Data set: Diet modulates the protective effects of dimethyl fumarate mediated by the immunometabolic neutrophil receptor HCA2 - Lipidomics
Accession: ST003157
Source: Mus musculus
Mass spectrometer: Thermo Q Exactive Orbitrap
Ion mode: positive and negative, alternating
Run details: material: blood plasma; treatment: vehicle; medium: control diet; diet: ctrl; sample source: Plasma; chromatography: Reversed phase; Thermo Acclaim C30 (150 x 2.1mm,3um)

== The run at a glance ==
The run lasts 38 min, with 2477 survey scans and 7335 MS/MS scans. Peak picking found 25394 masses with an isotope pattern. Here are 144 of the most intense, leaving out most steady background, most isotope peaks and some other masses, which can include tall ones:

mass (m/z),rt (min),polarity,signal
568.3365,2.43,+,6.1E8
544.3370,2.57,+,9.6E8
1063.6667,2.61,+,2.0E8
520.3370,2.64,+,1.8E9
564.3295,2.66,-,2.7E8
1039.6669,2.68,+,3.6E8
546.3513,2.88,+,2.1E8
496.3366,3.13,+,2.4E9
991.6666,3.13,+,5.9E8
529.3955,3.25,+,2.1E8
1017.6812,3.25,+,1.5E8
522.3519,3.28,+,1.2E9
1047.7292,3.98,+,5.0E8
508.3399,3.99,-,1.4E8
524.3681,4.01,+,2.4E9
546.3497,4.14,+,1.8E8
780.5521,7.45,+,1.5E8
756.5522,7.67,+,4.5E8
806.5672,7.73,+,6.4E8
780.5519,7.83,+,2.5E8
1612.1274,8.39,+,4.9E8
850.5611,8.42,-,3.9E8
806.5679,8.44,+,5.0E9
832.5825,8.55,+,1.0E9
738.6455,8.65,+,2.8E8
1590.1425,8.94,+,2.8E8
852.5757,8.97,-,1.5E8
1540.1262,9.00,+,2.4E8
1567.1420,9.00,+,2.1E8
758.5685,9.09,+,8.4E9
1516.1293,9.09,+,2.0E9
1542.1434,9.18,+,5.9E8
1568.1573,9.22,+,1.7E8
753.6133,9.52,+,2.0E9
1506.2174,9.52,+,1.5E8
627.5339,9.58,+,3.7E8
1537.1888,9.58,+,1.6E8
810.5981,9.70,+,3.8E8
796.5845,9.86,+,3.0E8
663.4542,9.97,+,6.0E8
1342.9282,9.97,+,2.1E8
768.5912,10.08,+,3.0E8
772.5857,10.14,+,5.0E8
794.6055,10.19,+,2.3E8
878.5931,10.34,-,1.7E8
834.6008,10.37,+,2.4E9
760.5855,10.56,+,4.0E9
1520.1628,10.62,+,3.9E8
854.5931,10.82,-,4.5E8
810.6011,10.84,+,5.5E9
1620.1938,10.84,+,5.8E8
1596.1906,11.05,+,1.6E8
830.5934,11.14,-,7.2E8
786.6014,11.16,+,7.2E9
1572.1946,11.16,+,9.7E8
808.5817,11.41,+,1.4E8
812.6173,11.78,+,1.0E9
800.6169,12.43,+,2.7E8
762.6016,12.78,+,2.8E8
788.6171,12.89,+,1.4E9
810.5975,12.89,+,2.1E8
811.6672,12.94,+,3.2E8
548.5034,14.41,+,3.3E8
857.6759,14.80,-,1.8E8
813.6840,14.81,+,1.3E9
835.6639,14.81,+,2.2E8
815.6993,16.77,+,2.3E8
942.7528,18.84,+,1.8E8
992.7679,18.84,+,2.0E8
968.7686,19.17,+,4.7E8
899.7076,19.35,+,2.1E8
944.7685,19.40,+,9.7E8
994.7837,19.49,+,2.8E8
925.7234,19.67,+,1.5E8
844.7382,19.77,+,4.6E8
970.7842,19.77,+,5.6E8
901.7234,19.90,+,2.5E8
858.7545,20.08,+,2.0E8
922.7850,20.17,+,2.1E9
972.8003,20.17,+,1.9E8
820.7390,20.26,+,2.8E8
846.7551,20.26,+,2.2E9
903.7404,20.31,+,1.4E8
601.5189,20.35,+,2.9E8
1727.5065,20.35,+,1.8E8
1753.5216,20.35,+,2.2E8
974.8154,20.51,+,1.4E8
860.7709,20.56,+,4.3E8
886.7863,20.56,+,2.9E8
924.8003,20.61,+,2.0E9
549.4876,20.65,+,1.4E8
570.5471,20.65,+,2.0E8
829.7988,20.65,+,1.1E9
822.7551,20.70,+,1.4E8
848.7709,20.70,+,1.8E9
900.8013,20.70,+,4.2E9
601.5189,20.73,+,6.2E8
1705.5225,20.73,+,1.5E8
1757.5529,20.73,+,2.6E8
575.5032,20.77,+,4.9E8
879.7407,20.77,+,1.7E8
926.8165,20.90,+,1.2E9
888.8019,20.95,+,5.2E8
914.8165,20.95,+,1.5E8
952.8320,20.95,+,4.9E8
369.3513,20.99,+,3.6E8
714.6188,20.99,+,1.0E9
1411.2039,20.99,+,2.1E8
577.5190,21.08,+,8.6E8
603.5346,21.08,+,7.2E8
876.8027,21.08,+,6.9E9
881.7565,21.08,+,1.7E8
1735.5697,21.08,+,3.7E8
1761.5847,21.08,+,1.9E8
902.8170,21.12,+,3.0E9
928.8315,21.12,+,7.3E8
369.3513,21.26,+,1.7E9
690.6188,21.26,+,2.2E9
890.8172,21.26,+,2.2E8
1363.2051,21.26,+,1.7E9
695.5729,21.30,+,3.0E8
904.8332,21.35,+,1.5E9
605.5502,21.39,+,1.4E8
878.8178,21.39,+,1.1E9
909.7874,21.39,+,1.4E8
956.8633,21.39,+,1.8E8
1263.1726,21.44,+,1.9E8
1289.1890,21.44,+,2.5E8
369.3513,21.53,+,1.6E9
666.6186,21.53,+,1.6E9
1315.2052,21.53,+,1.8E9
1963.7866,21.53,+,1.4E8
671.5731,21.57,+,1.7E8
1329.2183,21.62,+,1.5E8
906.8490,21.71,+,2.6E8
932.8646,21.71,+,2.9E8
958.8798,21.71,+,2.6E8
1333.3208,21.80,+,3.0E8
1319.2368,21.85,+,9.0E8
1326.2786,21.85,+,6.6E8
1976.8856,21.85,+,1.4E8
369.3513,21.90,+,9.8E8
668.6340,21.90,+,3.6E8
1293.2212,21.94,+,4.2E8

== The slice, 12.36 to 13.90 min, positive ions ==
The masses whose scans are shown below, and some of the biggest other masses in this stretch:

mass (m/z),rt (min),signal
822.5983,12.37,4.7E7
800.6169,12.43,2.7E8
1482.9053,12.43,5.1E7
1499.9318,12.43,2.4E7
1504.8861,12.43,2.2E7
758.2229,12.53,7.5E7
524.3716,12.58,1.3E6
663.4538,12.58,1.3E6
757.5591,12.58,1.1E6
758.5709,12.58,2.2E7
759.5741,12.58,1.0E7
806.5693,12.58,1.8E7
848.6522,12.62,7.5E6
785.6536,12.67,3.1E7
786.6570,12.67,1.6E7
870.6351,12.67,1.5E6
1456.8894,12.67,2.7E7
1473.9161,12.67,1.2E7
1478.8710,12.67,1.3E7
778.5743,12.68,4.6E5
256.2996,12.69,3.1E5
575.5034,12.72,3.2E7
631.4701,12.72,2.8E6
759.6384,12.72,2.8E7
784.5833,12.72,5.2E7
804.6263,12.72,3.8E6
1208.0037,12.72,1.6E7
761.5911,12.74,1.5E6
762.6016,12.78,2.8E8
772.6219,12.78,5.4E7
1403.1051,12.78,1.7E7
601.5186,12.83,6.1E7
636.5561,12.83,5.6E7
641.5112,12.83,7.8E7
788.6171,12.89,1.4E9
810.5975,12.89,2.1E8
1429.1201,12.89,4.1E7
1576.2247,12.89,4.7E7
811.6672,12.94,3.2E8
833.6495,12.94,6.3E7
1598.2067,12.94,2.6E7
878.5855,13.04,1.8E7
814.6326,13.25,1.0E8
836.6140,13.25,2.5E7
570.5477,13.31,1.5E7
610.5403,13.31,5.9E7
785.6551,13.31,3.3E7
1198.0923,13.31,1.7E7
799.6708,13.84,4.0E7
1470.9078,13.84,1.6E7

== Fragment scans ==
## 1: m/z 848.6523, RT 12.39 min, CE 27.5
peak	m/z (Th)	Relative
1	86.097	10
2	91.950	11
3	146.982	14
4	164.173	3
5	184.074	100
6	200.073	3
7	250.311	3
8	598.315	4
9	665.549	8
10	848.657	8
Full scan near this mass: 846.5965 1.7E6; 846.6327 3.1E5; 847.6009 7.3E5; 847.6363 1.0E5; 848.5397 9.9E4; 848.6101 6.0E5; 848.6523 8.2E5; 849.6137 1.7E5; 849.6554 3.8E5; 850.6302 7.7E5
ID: C50H91NO7P+; most likely C50H90NO7P as [M+H]+. No structure assigned. A better scan would help confirm this.
Fragment ions:
- 848.657: C50H91NO7P+ precursor
- 184.074: C5H15NO4P+
- 86.097: C5H12N+

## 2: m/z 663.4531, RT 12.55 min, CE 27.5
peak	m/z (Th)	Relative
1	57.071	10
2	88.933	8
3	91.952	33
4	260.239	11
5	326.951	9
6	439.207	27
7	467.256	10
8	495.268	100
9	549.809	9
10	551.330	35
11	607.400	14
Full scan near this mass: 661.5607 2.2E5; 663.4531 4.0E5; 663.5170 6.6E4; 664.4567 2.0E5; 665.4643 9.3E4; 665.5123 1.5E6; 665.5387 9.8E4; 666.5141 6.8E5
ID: Tentatively Tris(2,4-di-tert-butylphenyl)phosphate, CC(C)(C)c1ccc(OP(=O)(Oc2ccc(C(C)(C)C)cc2C(C)(C)C)Oc2ccc(C(C)(C)C)cc2C(C)(C)C)c(C(C)(C)C)c1 (C42H63O4P, [M+H]+). A better scan would help confirm this.
Fragment ions:
- 551.330: C34H48O4P+
- 495.268: C30H40O4P+
- 439.207: C26H32O4P+
- 57.071: C4H9+
Chance of each structure for C42H63O4P [M+H]+:
- Tris(2,4-di-tert-butylphenyl)phosphate, CC(C)(C)c1ccc(OP(=O)(Oc2ccc(C(C)(C)C)cc2C(C)(C)C)Oc2ccc(C(C)(C)C)cc2C(C)(C)C)c(C(C)(C)C)c1, p=0.64
- tris(3,5-ditert-butylphenyl) phosphate, CC(C)(C)c1cc(OP(=O)(Oc2cc(C(C)(C)C)cc(C(C)(C)C)c2)Oc2cc(C(C)(C)C)cc(C(C)(C)C)c2)cc(C(C)(C)C)c1, p=0.06
- other, p=0.30

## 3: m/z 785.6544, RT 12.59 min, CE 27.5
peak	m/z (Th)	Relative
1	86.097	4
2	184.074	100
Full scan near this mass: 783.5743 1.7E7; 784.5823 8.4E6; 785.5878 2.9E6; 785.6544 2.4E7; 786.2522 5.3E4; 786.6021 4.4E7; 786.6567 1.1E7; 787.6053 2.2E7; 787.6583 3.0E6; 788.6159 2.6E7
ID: C45H90N2O6P+; most likely C45H89N2O6P as [M+H]+. No structure assigned.
Fragment ions:
- 184.074: C5H15NO4P+
- 86.097: C5H12N+

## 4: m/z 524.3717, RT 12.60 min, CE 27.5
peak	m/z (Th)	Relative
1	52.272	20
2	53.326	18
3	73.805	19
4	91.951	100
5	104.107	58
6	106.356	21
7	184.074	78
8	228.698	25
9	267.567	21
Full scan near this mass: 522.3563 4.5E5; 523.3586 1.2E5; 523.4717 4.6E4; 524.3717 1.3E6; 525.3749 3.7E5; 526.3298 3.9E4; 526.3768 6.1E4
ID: Ion formula C26H55NO7P+; adduct and structure open. Some main peaks are unassigned, so the spectrum may be mixed.

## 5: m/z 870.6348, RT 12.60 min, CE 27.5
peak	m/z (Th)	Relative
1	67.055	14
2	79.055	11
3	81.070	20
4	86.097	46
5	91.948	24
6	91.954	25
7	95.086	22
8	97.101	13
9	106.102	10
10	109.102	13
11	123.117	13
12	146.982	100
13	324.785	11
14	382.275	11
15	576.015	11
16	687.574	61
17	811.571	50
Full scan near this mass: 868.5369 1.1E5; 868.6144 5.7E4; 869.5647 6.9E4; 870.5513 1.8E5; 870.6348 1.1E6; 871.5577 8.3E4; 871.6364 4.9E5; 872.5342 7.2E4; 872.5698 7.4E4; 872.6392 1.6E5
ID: This mass peaks at the same time as that of scan 1, and together they fit one molecule, C50H90NO7P, as [M+H]+ there and [M+Na]+ here. Tentatively the lipid PC O-42:6 (C50H90NO7P, [M+Na]+).
Fragment ions:
- 146.982: C2H5NaO4P+
- 123.117: C9H15+
- 109.102: C8H13+
- 97.101: C7H13+
- 95.086: C7H11+
- 86.097: C5H12N+
- 81.070: C6H9+
- 79.055: C6H7+
- 67.055: C5H7+

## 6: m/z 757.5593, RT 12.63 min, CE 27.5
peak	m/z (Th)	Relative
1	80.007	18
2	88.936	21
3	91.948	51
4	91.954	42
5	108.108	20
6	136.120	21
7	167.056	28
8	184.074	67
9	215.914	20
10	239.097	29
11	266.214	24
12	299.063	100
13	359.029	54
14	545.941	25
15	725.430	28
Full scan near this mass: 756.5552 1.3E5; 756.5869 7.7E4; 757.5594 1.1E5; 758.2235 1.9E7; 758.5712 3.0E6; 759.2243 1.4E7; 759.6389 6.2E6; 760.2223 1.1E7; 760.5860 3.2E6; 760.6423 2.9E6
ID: Ion formula probably C42H79NO8P+. What was isolated is the M+1 isotope of that ion.

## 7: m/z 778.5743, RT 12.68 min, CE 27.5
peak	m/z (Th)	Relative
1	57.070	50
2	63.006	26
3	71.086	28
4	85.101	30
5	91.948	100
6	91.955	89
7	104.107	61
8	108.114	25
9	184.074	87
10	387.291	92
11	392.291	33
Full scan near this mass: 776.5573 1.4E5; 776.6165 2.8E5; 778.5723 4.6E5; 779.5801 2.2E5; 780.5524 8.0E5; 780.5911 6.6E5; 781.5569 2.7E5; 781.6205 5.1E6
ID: Ion formula C45H81NO7P+; adduct and structure open. Likely class: Glycerophospholipids. A better scan would help confirm this.
Fragment ions:
- 392.291: C20H43NO4P+
- 387.291: C25H39O3+
- 184.074: C5H15NO4P+
- 104.107: C5H14NO+
- 85.101: C6H13+
- 71.086: C5H11+
- 57.070: C4H9+

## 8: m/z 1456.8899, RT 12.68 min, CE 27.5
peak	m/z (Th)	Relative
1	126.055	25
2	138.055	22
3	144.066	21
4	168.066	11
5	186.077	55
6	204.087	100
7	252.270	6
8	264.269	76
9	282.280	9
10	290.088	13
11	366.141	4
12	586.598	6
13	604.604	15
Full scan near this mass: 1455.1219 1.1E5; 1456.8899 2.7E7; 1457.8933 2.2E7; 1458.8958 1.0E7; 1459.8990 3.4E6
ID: C71H130N3O27+; most likely C71H129N3O27 as [M+H]+. No structure assigned. Likely class: Sphingolipids.
Fragment ions:
- 290.088: C11H16NO8+
- 282.280: C18H36NO+
- 264.269: C18H34N+
- 252.270: C17H34N+
- 204.087: C8H14NO5+
- 186.077: C8H12NO4+
- 168.066: C8H10NO3+
- 144.066: C6H10NO3+
- 138.055: C7H8NO2+
- 126.055: C6H8NO2+
Chance of each structure for C71H129N3O27 [M+H]+:
- CCCCCCCCCCCCCC=CC(O)C(COC1OC(CO)C(OC2OC(CO)C(OC3OC(CO)C(O)C(O)C3NC(C)=O)C(OC3(C(=O)O)CC(O)C(NC(=O)CO)C(C(O)C(O)CO)O3)C2O)C(O)C1O)NC(=O)CCCCCCCCCCCCCCCCCCCCC, p=0.46
- other, p=0.54

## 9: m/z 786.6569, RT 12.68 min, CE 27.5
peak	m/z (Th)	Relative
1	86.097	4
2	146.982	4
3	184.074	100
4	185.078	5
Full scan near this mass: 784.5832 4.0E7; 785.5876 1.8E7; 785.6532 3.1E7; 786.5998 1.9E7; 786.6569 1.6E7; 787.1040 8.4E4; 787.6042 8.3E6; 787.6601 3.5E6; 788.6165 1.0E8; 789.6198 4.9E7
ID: Probably SM 40:2;O2, C45H89N2O6P, as [M+H]+. What was isolated is the M+1 isotope of that ion. The spectrum may be mixed.

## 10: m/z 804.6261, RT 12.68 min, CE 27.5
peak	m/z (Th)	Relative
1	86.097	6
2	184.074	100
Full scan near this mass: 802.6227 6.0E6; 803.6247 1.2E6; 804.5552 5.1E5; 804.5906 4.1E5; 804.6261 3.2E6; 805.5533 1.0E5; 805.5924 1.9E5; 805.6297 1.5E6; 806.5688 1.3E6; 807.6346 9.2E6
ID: Probably PC 37:1, C45H88NO8P, as [M+H]+. What was isolated is the M+2 isotope of that ion.

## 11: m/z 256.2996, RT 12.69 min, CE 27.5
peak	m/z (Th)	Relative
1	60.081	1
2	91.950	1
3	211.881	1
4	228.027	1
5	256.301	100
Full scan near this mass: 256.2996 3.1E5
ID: Ion formula C17H38N+; adduct and structure open.

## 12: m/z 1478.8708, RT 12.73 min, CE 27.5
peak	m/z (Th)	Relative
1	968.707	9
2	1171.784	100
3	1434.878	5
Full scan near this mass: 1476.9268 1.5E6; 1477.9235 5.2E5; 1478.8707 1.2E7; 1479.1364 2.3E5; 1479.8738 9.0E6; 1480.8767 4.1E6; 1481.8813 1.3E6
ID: Appears at about the same time as scan 8, and together they fit one molecule, C71H129N3O27, as [M+H]+ there and [M+Na]+ here. That would make the ion C71H129N3NaO27+.
Chance of each structure for C71H129N3O27 [M+Na]+:
- CCCCCCCCCCCCCC=CC(O)C(COC1OC(CO)C(OC2OC(CO)C(OC3OC(CO)C(O)C(O)C3NC(C)=O)C(OC3(C(=O)O)CC(O)C(NC(=O)CO)C(C(O)C(O)CO)O3)C2O)C(O)C1O)NC(=O)CCCCCCCCCCCCCCCCCCCCC, p=0.46
- other, p=0.54

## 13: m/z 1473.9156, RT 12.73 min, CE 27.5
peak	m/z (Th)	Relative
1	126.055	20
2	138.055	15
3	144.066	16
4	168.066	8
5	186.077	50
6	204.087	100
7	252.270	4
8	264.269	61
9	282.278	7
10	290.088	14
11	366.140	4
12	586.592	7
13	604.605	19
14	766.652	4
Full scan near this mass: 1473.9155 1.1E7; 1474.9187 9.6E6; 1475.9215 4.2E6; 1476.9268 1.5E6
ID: Elutes with scan 8, and the two masses fit one molecule, C71H129N3O27, as [M+H]+ there and [M+NH4]+ here. The ion is then C71H133N4O27+.
Fragment ions:
- 290.088: C11H16NO8+
- 264.269: C18H34N+
- 252.270: C17H34N+
- 204.087: C8H14NO5+
- 186.077: C8H12NO4+
- 168.066: C8H10NO3+
- 144.066: C6H10NO3+
- 138.055: C7H8NO2+
- 126.055: C6H8NO2+

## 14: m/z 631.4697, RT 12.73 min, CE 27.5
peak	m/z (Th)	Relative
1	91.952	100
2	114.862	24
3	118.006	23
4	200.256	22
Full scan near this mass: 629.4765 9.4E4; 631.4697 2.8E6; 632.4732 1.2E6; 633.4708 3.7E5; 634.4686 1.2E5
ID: Ion formula probably C40H64NaO4+. Some main peaks are unassigned, so the spectrum may be mixed.

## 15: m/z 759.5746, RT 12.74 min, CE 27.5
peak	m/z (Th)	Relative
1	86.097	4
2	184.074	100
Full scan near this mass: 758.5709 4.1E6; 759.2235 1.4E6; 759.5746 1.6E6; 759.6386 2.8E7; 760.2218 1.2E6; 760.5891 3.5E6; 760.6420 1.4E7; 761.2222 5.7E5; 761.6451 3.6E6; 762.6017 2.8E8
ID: Probably PC 34:2, C42H80NO8P, as [M+H]+. What was isolated is the M+1 isotope of that ion. The spectrum may be mixed.

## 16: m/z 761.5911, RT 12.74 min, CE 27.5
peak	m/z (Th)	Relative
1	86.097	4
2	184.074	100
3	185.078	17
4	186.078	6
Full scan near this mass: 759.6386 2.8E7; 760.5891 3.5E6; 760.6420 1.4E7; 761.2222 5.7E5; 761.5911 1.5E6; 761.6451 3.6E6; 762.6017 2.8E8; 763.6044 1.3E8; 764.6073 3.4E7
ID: Probably PC 34:1, C42H82NO8P, as [M+H]+. What was isolated is the M+1 isotope of that ion. The spectrum may be mixed.

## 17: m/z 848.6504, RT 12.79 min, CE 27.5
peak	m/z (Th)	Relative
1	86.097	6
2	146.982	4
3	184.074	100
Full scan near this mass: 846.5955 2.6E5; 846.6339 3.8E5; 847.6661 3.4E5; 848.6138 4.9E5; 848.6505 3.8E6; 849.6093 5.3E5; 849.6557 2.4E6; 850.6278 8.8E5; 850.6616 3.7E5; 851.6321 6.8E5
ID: Elutes with scan 5, and the two masses fit one molecule, C50H90NO7P, as [M+Na]+ there and [M+H]+ here. That would make the ion C50H91NO7P+.
Fragment ions:
- 184.074: C5H15NO4P+
- 86.097: C5H12N+

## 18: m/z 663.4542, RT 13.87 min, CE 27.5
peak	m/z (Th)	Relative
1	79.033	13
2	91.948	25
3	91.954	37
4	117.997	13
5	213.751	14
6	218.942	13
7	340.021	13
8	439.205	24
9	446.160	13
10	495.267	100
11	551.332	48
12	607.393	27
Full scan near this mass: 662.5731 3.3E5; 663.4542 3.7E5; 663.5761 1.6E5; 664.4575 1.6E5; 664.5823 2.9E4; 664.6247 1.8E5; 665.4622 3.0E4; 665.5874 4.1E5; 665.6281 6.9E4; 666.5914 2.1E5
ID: Tentatively Tris(2,4-di-tert-butylphenyl)phosphate, CC(C)(C)c1ccc(OP(=O)(Oc2ccc(C(C)(C)C)cc2C(C)(C)C)Oc2ccc(C(C)(C)C)cc2C(C)(C)C)c(C(C)(C)C)c1 (C42H63O4P, [M+H]+).
Fragment ions:
- 607.393: C38H56O4P+ (C4H8 lost)
- 551.332: C34H48O4P+
- 495.267: C30H40O4P+
- 439.205: C26H32O4P+
Chance of each structure for C42H63O4P [M+H]+:
- Tris(2,4-di-tert-butylphenyl)phosphate, CC(C)(C)c1ccc(OP(=O)(Oc2ccc(C(C)(C)C)cc2C(C)(C)C)Oc2ccc(C(C)(C)C)cc2C(C)(C)C)c(C(C)(C)C)c1, p=0.65
- tris(3,5-ditert-butylphenyl) phosphate, CC(C)(C)c1cc(OP(=O)(Oc2cc(C(C)(C)C)cc(C(C)(C)C)c2)Oc2cc(C(C)(C)C)cc(C(C)(C)C)c2)cc(C(C)(C)C)c1, p=0.07
- other, p=0.28

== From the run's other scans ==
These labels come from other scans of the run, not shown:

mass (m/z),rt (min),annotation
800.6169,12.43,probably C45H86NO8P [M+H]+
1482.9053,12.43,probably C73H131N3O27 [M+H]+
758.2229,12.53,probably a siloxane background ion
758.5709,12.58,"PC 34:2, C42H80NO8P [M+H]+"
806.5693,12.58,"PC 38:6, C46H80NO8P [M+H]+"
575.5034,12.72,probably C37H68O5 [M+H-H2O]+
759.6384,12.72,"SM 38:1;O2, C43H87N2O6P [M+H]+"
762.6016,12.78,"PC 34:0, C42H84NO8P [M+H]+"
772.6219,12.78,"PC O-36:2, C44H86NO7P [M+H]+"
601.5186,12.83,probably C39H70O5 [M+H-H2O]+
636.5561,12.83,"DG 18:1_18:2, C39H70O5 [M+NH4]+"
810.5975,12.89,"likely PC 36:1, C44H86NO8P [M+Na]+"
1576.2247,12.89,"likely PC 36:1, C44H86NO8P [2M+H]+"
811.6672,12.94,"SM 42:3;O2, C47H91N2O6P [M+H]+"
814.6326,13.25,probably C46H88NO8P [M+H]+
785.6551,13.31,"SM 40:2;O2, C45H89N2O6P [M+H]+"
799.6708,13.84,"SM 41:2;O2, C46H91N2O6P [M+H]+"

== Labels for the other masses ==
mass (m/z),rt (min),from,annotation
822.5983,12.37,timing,probably [M+Na]+ of the molecule that gives 800.6169 (C45H86NO8P)
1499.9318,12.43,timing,probably [M+NH4]+ of the molecule that gives 1482.9053 (C73H131N3O27)
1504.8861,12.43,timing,probably [M+Na]+ of the molecule that gives 1482.9053 (C73H131N3O27)
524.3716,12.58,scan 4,probably C26H55NO7P+ (the spectrum may be mixed)
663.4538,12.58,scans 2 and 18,"tentatively Tris(2,4-di-tert-butylphenyl)phosphate, C42H63O4P [M+H]+, usually a lab contaminant"
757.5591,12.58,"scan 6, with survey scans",probably an isotope peak of 756.5557
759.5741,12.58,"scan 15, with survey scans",probably an isotope peak of 758.5709
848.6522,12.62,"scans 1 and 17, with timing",probably [M+H]+ of the molecule that gives 870.6351 (tentatively PC O-42:6)
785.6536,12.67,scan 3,probably C45H89N2O6P [M+H]+
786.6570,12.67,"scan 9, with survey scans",probably an isotope peak of 785.6536
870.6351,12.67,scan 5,"tentatively PC O-42:6, C50H90NO7P [M+Na]+"
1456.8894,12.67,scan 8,probably C71H129N3O27 [M+H]+
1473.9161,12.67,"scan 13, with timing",probably [M+NH4]+ of the molecule that gives 1456.8894 (C71H129N3O27)
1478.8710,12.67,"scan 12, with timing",probably [M+Na]+ of the molecule that gives 1456.8894 (C71H129N3O27)
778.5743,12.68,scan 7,probably C45H81NO7P+
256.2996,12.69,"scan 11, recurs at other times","probably C17H38N+ (perhaps background, or a peak's tail)"
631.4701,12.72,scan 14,tentatively C40H64NaO4+ (the spectrum may be mixed)
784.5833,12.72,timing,probably [M+Na]+ of the molecule that gives 762.6016 (PC 34:0)
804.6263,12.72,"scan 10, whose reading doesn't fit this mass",not assigned
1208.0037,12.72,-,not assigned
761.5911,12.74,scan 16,perhaps an isotope peak of C42H83NO8P+
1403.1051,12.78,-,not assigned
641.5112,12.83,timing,probably [M+Na]+ of the molecule that gives 636.5561 (DG 18:1_18:2)
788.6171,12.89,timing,probably [M+H]+ of the molecule that gives 810.5975 (likely PC 36:1)
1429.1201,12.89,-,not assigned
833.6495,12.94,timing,probably [M+Na]+ of the molecule that gives 811.6672 (SM 42:3;O2)
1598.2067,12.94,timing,probably [2M+Na]+ of the molecule that gives 810.5975 (likely PC 36:1)
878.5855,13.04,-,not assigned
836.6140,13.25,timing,probably [M+Na]+ of the molecule that gives 814.6326 (C46H88NO8P)
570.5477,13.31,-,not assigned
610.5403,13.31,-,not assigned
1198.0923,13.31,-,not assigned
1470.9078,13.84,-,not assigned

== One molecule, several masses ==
- At 12.43 min, 2 masses probably come from one molecule, C45H86NO8P: 800.6169 [M+H]+ and 822.5983 [M+Na]+.
- At 12.43 min, 3 masses probably come from one molecule, C73H131N3O27: 1482.9053 [M+H]+, 1504.8861 [M+Na]+ and 1499.9318 [M+NH4]+.
- At 12.67 min, 2 masses probably come from one molecule, tentatively PC O-42:6 (C50H90NO7P): 870.6351 [M+Na]+ and 848.6522 [M+H]+.
- At 12.67 min, 3 masses probably come from one molecule, C71H129N3O27: 1456.8894 [M+H]+, 1478.8710 [M+Na]+ and 1473.9161 [M+NH4]+.
- At 12.78 min, 2 masses probably come from one molecule, PC 34:0 (C42H84NO8P): 762.6016 [M+H]+ and 784.5833 [M+Na]+.
- At 12.83 min, 2 masses probably come from one molecule, DG 18:1_18:2 (C39H70O5): 636.5561 [M+NH4]+ and 641.5112 [M+Na]+.
- At 12.89 min, 3 masses probably come from one molecule, likely PC 36:1 (C44H86NO8P): 810.5975 [M+Na]+, 788.6171 [M+H]+ and 1598.2067 [2M+Na]+.
- At 12.94 min, 2 masses probably come from one molecule, SM 42:3;O2 (C47H91N2O6P): 811.6672 [M+H]+ and 833.6495 [M+Na]+.
- At 13.25 min, 2 masses probably come from one molecule, C46H88NO8P: 814.6326 [M+H]+ and 836.6140 [M+Na]+.